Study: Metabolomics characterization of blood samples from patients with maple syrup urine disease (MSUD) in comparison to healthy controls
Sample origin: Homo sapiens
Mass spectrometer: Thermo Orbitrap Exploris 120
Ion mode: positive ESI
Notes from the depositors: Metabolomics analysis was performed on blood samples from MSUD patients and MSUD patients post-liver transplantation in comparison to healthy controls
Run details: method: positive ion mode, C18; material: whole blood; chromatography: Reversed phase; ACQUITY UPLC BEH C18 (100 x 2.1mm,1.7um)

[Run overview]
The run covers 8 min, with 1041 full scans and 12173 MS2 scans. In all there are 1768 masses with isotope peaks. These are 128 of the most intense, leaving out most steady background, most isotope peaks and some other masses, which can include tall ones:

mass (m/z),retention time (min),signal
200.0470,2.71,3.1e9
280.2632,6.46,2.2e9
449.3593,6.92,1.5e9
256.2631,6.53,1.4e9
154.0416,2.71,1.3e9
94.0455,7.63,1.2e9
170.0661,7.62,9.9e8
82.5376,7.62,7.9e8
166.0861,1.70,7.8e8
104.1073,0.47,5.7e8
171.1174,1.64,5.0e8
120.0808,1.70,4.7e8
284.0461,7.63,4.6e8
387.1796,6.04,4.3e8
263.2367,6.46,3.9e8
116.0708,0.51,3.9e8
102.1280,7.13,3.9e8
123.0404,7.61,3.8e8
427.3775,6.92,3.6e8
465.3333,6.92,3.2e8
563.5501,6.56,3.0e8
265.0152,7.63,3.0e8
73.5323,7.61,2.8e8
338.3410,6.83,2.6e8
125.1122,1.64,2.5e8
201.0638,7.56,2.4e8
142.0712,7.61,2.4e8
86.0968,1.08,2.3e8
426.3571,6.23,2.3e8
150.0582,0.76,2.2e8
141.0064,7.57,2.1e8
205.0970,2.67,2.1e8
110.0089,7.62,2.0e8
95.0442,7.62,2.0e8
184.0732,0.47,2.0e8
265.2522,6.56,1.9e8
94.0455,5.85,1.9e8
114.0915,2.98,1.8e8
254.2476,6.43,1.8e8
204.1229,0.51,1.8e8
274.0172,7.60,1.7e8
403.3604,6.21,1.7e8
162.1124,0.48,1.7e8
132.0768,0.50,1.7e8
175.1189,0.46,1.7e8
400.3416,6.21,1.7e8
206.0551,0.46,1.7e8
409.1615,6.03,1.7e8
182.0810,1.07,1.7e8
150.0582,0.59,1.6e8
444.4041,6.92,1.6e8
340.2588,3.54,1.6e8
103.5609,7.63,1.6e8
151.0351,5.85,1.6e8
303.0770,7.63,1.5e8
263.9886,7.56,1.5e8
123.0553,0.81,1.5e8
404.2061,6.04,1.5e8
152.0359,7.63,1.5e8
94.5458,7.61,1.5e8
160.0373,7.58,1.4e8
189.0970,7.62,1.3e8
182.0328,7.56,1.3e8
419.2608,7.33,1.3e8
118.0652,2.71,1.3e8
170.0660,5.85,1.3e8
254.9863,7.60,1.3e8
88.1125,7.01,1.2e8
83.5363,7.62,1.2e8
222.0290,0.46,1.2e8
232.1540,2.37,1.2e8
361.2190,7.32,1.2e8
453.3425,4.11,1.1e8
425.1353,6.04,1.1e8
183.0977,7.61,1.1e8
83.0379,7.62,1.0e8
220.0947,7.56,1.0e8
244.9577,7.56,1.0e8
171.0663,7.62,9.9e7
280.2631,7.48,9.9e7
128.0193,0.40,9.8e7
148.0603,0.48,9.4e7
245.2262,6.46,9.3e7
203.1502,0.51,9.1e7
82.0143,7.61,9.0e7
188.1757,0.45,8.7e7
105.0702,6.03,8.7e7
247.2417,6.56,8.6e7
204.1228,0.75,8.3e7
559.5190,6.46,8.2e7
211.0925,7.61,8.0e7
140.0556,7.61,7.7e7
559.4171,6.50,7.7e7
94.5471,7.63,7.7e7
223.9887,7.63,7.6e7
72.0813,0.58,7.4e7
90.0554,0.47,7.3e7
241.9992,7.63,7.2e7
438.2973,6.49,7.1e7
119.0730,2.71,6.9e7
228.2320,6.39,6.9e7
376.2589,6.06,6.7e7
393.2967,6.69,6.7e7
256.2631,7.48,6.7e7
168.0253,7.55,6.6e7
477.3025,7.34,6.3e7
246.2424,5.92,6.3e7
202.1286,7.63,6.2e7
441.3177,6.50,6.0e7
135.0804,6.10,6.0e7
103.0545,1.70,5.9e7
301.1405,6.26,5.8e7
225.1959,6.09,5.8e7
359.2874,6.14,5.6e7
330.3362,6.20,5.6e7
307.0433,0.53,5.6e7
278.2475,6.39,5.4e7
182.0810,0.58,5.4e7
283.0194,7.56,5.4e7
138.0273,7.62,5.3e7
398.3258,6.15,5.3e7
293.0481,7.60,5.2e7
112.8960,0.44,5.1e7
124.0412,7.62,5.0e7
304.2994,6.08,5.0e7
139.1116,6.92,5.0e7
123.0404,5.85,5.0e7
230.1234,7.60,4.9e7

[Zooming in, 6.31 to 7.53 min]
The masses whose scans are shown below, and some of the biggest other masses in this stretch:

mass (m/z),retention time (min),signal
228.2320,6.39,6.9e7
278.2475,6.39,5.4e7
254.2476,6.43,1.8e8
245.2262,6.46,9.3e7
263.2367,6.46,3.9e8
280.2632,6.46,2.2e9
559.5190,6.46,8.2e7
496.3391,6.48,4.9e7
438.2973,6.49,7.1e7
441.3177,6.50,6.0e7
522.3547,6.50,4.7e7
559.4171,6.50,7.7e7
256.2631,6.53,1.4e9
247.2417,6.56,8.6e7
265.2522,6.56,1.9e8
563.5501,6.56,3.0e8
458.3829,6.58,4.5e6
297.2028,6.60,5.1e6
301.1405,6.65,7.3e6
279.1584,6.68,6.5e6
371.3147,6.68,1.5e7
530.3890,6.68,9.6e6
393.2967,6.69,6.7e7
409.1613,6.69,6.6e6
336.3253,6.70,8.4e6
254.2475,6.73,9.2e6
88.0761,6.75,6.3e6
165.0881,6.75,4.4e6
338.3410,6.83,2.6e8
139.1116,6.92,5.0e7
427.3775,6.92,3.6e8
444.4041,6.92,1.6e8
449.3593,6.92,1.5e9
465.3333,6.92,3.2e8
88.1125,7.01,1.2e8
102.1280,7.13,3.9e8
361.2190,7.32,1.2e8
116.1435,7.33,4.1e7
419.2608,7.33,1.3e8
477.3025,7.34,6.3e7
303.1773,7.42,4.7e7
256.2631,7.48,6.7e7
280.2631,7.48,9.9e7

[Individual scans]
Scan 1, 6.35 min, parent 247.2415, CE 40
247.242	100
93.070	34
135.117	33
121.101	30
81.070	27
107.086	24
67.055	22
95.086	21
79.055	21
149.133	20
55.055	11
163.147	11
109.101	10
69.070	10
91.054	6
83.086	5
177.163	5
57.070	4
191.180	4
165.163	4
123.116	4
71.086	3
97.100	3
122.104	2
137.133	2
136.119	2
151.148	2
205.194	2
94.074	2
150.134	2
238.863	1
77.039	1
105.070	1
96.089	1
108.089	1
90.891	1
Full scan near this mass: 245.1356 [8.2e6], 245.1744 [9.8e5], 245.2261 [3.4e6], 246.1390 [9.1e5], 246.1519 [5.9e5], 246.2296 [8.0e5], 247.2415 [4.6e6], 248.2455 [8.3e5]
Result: Composition C18H31+; not identified further.
Fragment ions: 247.242 = C18H31+ precursor | 191.180 = C14H23+ (loss of C4H8) | 177.163 = C13H21+ (loss of C5H10) | 165.163 = C12H21+ (loss of C6H10) | 163.147 = C12H19+ (loss of C6H12) | 151.148 = C11H19+ (loss of C7H12) | 149.133 = C11H17+ (loss of C7H14) | 137.133 = C10H17+ (loss of C8H14) | 135.117 = C10H15+ (loss of C8H16) | 123.116 = C9H15+ (loss of C9H16) | 121.101 = C9H13+ (loss of C9H18) | 109.101 = C8H13+ (loss of C10H18) | 107.086 = C8H11+ (loss of C10H20) | 97.100 = C7H13+ (loss of C11H18) | 95.086 = C7H11+ (loss of C11H20) | 93.070 = C7H9+ (loss of C11H22) | 91.054 = C7H7+ (loss of C11H24) | 83.086 = C6H11+ (loss of C12H20) | 81.070 = C6H9+ (loss of C12H22) | 79.055 = C6H7+ (loss of C12H24) | 71.086 = C5H11+ (loss of C13H20) | 69.070 = C5H9+ (loss of C13H22) | 67.055 = C5H7+ (loss of C13H24) | 57.070 = C4H9+ (loss of C14H22) | 55.055 = C4H7+ (loss of C14H24)

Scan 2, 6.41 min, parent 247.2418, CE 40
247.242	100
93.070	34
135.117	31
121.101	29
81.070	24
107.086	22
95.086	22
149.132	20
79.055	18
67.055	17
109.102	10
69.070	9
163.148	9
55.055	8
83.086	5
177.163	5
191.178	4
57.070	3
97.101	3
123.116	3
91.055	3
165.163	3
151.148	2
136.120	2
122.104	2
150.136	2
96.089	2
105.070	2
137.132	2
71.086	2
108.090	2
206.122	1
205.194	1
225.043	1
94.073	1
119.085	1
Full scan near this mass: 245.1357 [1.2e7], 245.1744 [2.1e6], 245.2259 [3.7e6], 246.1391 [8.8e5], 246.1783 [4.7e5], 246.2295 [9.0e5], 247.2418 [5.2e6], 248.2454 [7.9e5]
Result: Composition C18H31+; not identified further.
Fragment ions: 247.242 = C18H31+ precursor | 177.163 = C13H21+ (loss of C5H10) | 165.163 = C12H21+ (loss of C6H10) | 163.148 = C12H19+ (loss of C6H12) | 151.148 = C11H19+ (loss of C7H12) | 149.132 = C11H17+ (loss of C7H14) | 137.132 = C10H17+ (loss of C8H14) | 135.117 = C10H15+ (loss of C8H16) | 123.116 = C9H15+ (loss of C9H16) | 121.101 = C9H13+ (loss of C9H18) | 109.102 = C8H13+ (loss of C10H18) | 107.086 = C8H11+ (loss of C10H20) | 105.070 = C8H9+ (loss of C10H22) | 97.101 = C7H13+ (loss of C11H18) | 95.086 = C7H11+ (loss of C11H20) | 93.070 = C7H9+ (loss of C11H22) | 91.055 = C7H7+ (loss of C11H24) | 83.086 = C6H11+ (loss of C12H20) | 81.070 = C6H9+ (loss of C12H22) | 79.055 = C6H7+ (loss of C12H24) | 71.086 = C5H11+ (loss of C13H20) | 69.070 = C5H9+ (loss of C13H22) | 67.055 = C5H7+ (loss of C13H24) | 57.070 = C4H9+ (loss of C14H22) | 55.055 = C4H7+ (loss of C14H24)

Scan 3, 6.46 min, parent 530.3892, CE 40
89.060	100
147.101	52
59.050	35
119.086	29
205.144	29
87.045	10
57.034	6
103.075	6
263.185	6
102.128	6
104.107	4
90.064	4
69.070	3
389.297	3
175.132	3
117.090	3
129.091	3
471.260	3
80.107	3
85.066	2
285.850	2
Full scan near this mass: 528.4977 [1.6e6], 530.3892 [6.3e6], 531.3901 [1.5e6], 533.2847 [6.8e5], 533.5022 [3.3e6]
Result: Likely formula C25H52O10 ([M+NH4]+, ion C25H56NO10+).
Fragment ions: 263.185 = C13H27O5+ | 205.144 = C10H21O4+ | 147.101 = C7H15O3+ | 119.086 = C9H11+ | 103.075 = C5H11O2+ | 89.060 = C4H9O2+ | 87.045 = C4H7O2+ | 59.050 = C3H7O+ | 57.034 = C3H5O+
Candidates for C25H52O10 [M+NH4]+, with the chance of each: CC(CO)OCC(C)OCC(C)OCC(C)OCC(C)OCC(C)OCC(C)OCCOCCO (in silico) 8% | COCC(O)COC(C)COC(C)COC(C)COC(C)COC(C)COC(C)COC(C)CO 3% | other 89%

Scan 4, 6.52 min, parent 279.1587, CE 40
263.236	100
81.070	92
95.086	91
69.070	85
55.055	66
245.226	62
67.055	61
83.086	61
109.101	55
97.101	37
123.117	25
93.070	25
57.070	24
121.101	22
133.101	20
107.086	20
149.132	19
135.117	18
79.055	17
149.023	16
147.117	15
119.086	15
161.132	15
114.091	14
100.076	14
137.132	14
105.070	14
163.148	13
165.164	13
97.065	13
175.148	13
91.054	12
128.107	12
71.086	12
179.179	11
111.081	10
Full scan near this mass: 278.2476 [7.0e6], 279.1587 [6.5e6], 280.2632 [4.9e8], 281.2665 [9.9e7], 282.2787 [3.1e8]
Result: Likely formula C16H22O4 ([M+H]+, ion C16H23O4+).
Fragment ions: 179.179 = C13H23+ (loss of C3O4) | 175.148 = C13H19+ (loss of C3H4O4) | 165.164 = C12H21+ (loss of C4H2O4) | 163.148 = C12H19+ (loss of C4H4O4) | 161.132 = C12H17+ (loss of C4H6O4) | 149.132 = C11H17+ (loss of C5H6O4) | 149.023 = C8H5O3+ (loss of C8H18O) | 147.117 = C11H15+ (loss of C5H8O4) | 137.132 = C10H17+ (loss of C6H6O4) | 135.117 = C10H15+ (loss of C6H8O4) | 133.101 = C10H13+ (loss of C6H10O4) | 123.117 = C9H15+ (loss of C7H8O4) | 121.101 = C9H13+ (loss of C7H10O4) | 119.086 = C9H11+ (loss of C7H12O4) | 111.081 = C7H11O+ (loss of C9H12O3) | 109.101 = C8H13+ (loss of C8H10O4) | 107.086 = C8H11+ (loss of C8H12O4) | 105.070 = C8H9+ (loss of C8H14O4) | 97.101 = C7H13+ (loss of C9H10O4) | 97.065 = C6H9O+ (loss of C10H14O3) | 95.086 = C7H11+ (loss of C9H12O4) | 93.070 = C7H9+ (loss of C9H14O4) | 91.054 = C7H7+ (loss of C9H16O4) | 83.086 = C6H11+ (loss of C10H12O4) | 81.070 = C6H9+ (loss of C10H14O4) | 79.055 = C6H7+ | 71.086 = C5H11+ | 69.070 = C5H9+ | 67.055 = C5H7+ | 57.070 = C4H9+ | 55.055 = C4H7+

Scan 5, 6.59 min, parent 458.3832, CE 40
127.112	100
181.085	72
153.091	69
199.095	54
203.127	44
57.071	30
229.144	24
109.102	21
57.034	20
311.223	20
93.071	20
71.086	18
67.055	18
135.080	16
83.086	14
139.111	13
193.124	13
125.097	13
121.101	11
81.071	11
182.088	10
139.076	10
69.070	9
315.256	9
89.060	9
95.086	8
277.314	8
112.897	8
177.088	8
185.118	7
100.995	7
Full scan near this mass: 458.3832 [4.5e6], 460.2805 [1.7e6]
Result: Likely formula C26H48O5 ([M+NH4]+, ion C26H52NO5+). Class: Fatty Acyls.
Fragment ions: 229.144 = C12H21O4+ | 203.127 = C10H19O4+ | 185.118 = C10H17O3+ | 153.091 = C9H13O2+ | 139.111 = C9H15O+ | 139.076 = C8H11O2+ | 135.080 = C9H11O+ | 127.112 = C8H15O+ | 125.097 = C8H13O+ | 121.101 = C9H13+ | 109.102 = C8H13+ | 95.086 = C7H11+ | 93.071 = C7H9+ | 83.086 = C6H11+ | 71.086 = C5H11+ | 69.070 = C5H9+ | 67.055 = C5H7+ | 57.071 = C4H9+ | 57.034 = C3H5O+

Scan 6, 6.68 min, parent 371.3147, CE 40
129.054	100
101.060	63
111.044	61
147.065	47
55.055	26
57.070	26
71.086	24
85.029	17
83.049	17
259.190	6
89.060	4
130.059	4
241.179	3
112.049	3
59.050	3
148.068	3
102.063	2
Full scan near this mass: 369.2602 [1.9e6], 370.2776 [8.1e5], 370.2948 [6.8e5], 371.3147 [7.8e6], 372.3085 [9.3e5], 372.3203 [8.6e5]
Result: [M+H]+ of Di(2-ethylhexyl) adipate (C22H42O4); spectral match. CCCCC(CC)COC(=O)CCCCC(=O)OCC(CC)CCCC.
Fragment ions: 147.065 = C6H11O4+ | 129.054 = C6H9O3+ | 111.044 = C6H7O2+ | 101.060 = C5H9O2+ | 83.049 = C5H7O+ | 71.086 = C5H11+ | 59.050 = C3H7O+ | 57.070 = C4H9+ (*CCCC) | 55.055 = C4H7+

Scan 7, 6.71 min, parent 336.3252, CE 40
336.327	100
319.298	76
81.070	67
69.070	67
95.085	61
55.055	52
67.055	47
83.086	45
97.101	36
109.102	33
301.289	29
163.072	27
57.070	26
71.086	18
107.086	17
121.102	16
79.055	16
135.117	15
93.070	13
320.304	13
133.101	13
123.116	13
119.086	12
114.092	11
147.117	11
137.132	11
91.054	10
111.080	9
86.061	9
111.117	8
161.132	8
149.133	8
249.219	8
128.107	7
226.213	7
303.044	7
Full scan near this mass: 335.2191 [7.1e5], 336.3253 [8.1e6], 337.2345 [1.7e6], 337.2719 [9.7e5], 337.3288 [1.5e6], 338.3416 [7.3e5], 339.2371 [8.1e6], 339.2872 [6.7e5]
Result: Composition C22H42NO+; not identified further.
Fragment ions: 336.327 = C22H42NO+ precursor | 301.289 = C22H37+ (loss of H2O + NH3) | 161.132 = C12H17+ | 149.133 = C11H17+ (loss of C11H25NO) | 147.117 = C11H15+ | 137.132 = C10H17+ (loss of C12H25NO) | 135.117 = C10H15+ | 133.101 = C10H13+ | 128.107 = C7H14NO+ | 123.116 = C9H15+ | 121.102 = C9H13+ | 119.086 = C9H11+ | 114.092 = C6H12NO+ | 111.117 = C8H15+ | 111.080 = C7H11O+ | 109.102 = C8H13+ | 107.086 = C8H11+ | 97.101 = C7H13+ | 95.085 = C7H11+ | 93.070 = C7H9+ | 91.054 = C7H7+ | 86.061 = C4H8NO+ | 83.086 = C6H11+ | 81.070 = C6H9+ | 79.055 = C6H7+ | 71.086 = C5H11+ | 69.070 = C5H9+ | 67.055 = C5H7+ | 57.070 = C4H9+ | 55.055 = C4H7+

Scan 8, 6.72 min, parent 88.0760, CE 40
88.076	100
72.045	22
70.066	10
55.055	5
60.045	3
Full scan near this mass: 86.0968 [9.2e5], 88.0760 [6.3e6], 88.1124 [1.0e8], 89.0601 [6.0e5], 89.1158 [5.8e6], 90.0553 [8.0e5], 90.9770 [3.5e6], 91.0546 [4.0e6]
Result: Likely formula C4H9NO ([M+H]+, ion C4H10NO+). The spectrum may be mixed.
Fragment ions: 88.076 = C4H10NO+ precursor | 72.045 = C3H6NO+ (loss of CH4) | 70.066 = C4H8N+ (loss of H2O) | 60.045 = C2H6NO+ (loss of C2H4)
Candidates for C4H9NO [M+H]+, with the chance of each: Butyramide, CCCC(N)=O 18% | Dimethylacetamide, CC(=O)N(C)C 15% | Isobutyramide, CC(C)C(N)=O 6% | 3-aminobut-3-en-1-ol, C=C(N)CCO 6% | other 55%

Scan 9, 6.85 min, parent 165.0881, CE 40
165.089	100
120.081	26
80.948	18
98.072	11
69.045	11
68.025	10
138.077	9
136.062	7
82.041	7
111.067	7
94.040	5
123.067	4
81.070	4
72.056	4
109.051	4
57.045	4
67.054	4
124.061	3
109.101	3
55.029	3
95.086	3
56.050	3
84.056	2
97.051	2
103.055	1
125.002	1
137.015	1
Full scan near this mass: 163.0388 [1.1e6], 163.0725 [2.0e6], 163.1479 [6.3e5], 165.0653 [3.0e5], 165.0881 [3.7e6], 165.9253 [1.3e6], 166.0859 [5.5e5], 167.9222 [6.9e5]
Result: Best ion formula, uncertain: C6H9N6+. This spectrum alone may not be enough to confirm it.
Fragment ions: 165.089 = C6H9N6+ precursor | 138.077 = C5H8N5+ (loss of HCN) | 136.062 = C5H6N5+ (loss of CH3N) | 123.067 = C5H7N4+ (loss of CH2N2) | 111.067 = C4H7N4+ (loss of C2H2N2) | 109.051 = C4H5N4+ (loss of C2H4N2) | 98.072 = C4H8N3+ (loss of C2HN3) | 94.040 = C4H4N3+ (loss of C2H5N3) | 84.056 = C3H6N3+ (loss of C3H3N3) | 82.041 = C3H4N3+ (loss of C3H5N3) | 69.045 = C3H5N2+ (loss of C3H4N4) | 57.045 = C2H5N2+ (loss of C4H4N4) | 56.050 = C3H6N+ (loss of C3H3N5) | 55.029 = C2H3N2+ (loss of C4H6N4)

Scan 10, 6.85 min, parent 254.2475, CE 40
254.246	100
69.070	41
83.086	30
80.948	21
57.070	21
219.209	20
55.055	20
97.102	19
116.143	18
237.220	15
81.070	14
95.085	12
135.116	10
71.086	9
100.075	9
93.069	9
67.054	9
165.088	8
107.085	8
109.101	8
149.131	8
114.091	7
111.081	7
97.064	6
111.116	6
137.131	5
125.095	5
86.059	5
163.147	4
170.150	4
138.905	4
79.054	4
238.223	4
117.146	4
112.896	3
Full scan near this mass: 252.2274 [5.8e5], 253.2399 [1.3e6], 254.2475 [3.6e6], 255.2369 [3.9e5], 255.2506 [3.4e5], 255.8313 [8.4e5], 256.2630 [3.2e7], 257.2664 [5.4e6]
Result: Small ions: 116.143 C7H18N+, 114.091 C6H12NO+, 111.081 C7H11O+, 100.075 C5H10NO+, 97.102 C7H13+, 97.064 C6H9O+, 95.085 C7H11+, 83.086 C6H11+, 81.070 C6H9+, 71.086 C5H11+, 69.070 C5H9+, 67.054 C5H7+, 57.070 C4H9+, 55.055 C4H7+.

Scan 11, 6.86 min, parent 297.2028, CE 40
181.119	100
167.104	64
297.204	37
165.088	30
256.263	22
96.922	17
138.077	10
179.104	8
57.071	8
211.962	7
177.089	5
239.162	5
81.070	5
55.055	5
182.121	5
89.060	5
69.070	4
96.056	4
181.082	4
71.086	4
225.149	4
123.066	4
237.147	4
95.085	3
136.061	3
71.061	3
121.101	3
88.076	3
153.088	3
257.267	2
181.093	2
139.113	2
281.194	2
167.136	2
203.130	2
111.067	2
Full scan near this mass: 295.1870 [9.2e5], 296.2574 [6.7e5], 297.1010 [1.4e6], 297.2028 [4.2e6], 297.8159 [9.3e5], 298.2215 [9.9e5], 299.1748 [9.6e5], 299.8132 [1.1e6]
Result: Small ions: 81.070 C6H9+.

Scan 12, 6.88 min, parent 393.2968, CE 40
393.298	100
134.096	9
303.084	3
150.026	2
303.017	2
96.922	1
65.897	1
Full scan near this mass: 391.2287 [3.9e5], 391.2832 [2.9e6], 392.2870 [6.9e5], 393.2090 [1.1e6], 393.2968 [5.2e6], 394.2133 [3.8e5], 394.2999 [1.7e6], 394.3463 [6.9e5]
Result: Appears at about the same time as scan 6, and together they fit one molecule, C22H42O4, as [M+H]+ there and [M+Na]+ here. So this ion is probably C22H42NaO4+.

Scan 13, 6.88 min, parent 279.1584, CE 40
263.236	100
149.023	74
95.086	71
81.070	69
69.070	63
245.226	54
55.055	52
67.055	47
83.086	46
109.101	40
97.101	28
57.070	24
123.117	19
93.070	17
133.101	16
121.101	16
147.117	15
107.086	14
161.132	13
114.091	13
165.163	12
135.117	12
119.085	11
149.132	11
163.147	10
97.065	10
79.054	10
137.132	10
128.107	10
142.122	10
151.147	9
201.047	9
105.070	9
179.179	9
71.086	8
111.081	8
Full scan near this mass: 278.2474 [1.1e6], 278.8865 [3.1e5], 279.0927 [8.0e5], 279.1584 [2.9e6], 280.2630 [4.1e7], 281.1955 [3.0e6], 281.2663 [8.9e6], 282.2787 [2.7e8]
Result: Likely formula C16H22O4 ([M+H]+, ion C16H23O4+). Class: Benzene and substituted derivatives.
Fragment ions: 179.179 = C13H23+ (loss of C3O4) | 163.147 = C12H19+ (loss of C4H4O4) | 161.132 = C12H17+ (loss of C4H6O4) | 149.023 = C8H5O3+ (loss of C8H18O) | 147.117 = C11H15+ (loss of C5H8O4) | 137.132 = C10H17+ (loss of C6H6O4) | 135.117 = C10H15+ (loss of C6H8O4) | 133.101 = C10H13+ (loss of C6H10O4) | 123.117 = C9H15+ (loss of C7H8O4) | 121.101 = C9H13+ (loss of C7H10O4) | 119.085 = C9H11+ (loss of C7H12O4) | 111.081 = C7H11O+ (loss of C9H12O3) | 109.101 = C8H13+ (loss of C8H10O4) | 107.086 = C8H11+ (loss of C8H12O4) | 105.070 = C8H9+ (loss of C8H14O4) | 97.101 = C7H13+ (loss of C9H10O4) | 97.065 = C6H9O+ (loss of C10H14O3) | 95.086 = C7H11+ (loss of C9H12O4) | 93.070 = C7H9+ (loss of C9H14O4) | 83.086 = C6H11+ (loss of C10H12O4) | 81.070 = C6H9+ (loss of C10H14O4) | 79.054 = C6H7+ | 71.086 = C5H11+ | 69.070 = C5H9+ | 67.055 = C5H7+ | 57.070 = C4H9+ | 55.055 = C4H7+

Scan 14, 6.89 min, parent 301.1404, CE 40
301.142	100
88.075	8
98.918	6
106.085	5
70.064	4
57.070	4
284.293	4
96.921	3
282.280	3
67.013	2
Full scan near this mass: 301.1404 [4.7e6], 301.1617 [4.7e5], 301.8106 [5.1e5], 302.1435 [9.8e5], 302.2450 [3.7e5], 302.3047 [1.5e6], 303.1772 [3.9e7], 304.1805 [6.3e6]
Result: Small ions: 88.075 C4H10NO+, 57.070 C4H9+.

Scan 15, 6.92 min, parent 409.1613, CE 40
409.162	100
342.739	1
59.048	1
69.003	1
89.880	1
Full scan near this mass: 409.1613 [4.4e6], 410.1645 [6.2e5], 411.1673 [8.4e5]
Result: Best ion formula, uncertain: C22H26NaO6+. This ion alone may not settle the call.

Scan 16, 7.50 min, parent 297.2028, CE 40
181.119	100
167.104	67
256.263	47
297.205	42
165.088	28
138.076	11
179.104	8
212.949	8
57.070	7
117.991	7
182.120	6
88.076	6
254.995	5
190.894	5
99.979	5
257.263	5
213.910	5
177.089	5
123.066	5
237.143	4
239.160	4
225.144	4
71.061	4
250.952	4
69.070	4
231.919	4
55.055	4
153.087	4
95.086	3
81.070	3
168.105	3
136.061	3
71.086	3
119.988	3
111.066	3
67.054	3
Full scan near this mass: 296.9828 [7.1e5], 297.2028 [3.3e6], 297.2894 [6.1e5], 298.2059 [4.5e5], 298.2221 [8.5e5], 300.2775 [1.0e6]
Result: Small ions: 88.076 C4H10NO+, 57.070 C4H9+.

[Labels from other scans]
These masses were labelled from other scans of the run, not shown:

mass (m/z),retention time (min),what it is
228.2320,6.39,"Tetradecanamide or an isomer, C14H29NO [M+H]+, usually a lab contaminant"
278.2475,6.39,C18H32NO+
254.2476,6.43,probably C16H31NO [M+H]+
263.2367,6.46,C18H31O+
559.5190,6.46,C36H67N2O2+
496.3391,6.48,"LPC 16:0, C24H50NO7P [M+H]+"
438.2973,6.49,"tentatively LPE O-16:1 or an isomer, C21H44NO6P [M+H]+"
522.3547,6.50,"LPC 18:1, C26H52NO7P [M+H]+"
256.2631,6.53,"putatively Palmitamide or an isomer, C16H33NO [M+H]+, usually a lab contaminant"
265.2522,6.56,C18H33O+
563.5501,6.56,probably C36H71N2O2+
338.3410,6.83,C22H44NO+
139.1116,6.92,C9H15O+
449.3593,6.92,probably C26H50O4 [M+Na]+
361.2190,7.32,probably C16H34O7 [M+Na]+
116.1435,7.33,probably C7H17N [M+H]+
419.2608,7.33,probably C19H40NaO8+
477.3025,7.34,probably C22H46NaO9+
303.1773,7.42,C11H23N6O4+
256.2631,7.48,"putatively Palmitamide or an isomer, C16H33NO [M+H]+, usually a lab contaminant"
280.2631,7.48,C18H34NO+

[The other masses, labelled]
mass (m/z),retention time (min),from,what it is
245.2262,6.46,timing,probably [M+H-H2O]+ of the molecule that gives 263.2367 (C18H30O)
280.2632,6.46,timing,probably [M+NH4]+ of the molecule that gives 263.2367 (C18H30O)
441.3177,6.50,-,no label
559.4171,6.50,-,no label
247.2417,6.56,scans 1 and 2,C18H31+
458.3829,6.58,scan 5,probably C26H48O5 [M+NH4]+
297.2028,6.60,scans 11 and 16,no label
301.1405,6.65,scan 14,no label
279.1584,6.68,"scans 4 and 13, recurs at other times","probably C16H22O4 [M+H]+ (perhaps background, or a peak's tail)"
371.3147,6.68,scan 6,"putatively Di(2-ethylhexyl) adipate, C22H42O4 [M+H]+, usually a lab contaminant"
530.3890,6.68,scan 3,probably C25H52O10 [M+NH4]+
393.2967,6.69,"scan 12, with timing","probably [M+Na]+ of the molecule that gives 371.3147 (putatively Di(2-ethylhexyl) adipate), usually a lab contaminant"
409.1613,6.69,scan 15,tentatively C22H26NaO6+
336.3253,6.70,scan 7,C22H42NO+
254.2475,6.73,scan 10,no label
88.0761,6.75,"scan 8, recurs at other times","probably C4H9NO [M+H]+ (the spectrum may be mixed) (perhaps background, or a peak's tail)"
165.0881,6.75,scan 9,tentatively C6H9N6+
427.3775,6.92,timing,probably [M+H]+ of the molecule that gives 449.3593 (C26H50O4)
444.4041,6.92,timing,probably [M+NH4]+ of the molecule that gives 449.3593 (C26H50O4)
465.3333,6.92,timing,probably [M+K]+ of the molecule that gives 449.3593 (C26H50O4)
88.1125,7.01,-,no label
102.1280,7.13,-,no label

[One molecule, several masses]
- At 6.46 min, 3 masses probably come from one molecule, C18H30O: 263.2367 [M+H]+, 280.2632 [M+NH4]+ and 245.2262 [M+H-H2O]+.
- At 6.68 min, 2 masses probably come from one molecule, putatively Di(2-ethylhexyl) adipate (C22H42O4), usually a lab contaminant: 371.3147 [M+H]+ and 393.2967 [M+Na]+.
- At 6.92 min, 4 masses probably come from one molecule, C26H50O4: 449.3593 [M+Na]+, 427.3775 [M+H]+, 444.4041 [M+NH4]+ and 465.3333 [M+K]+.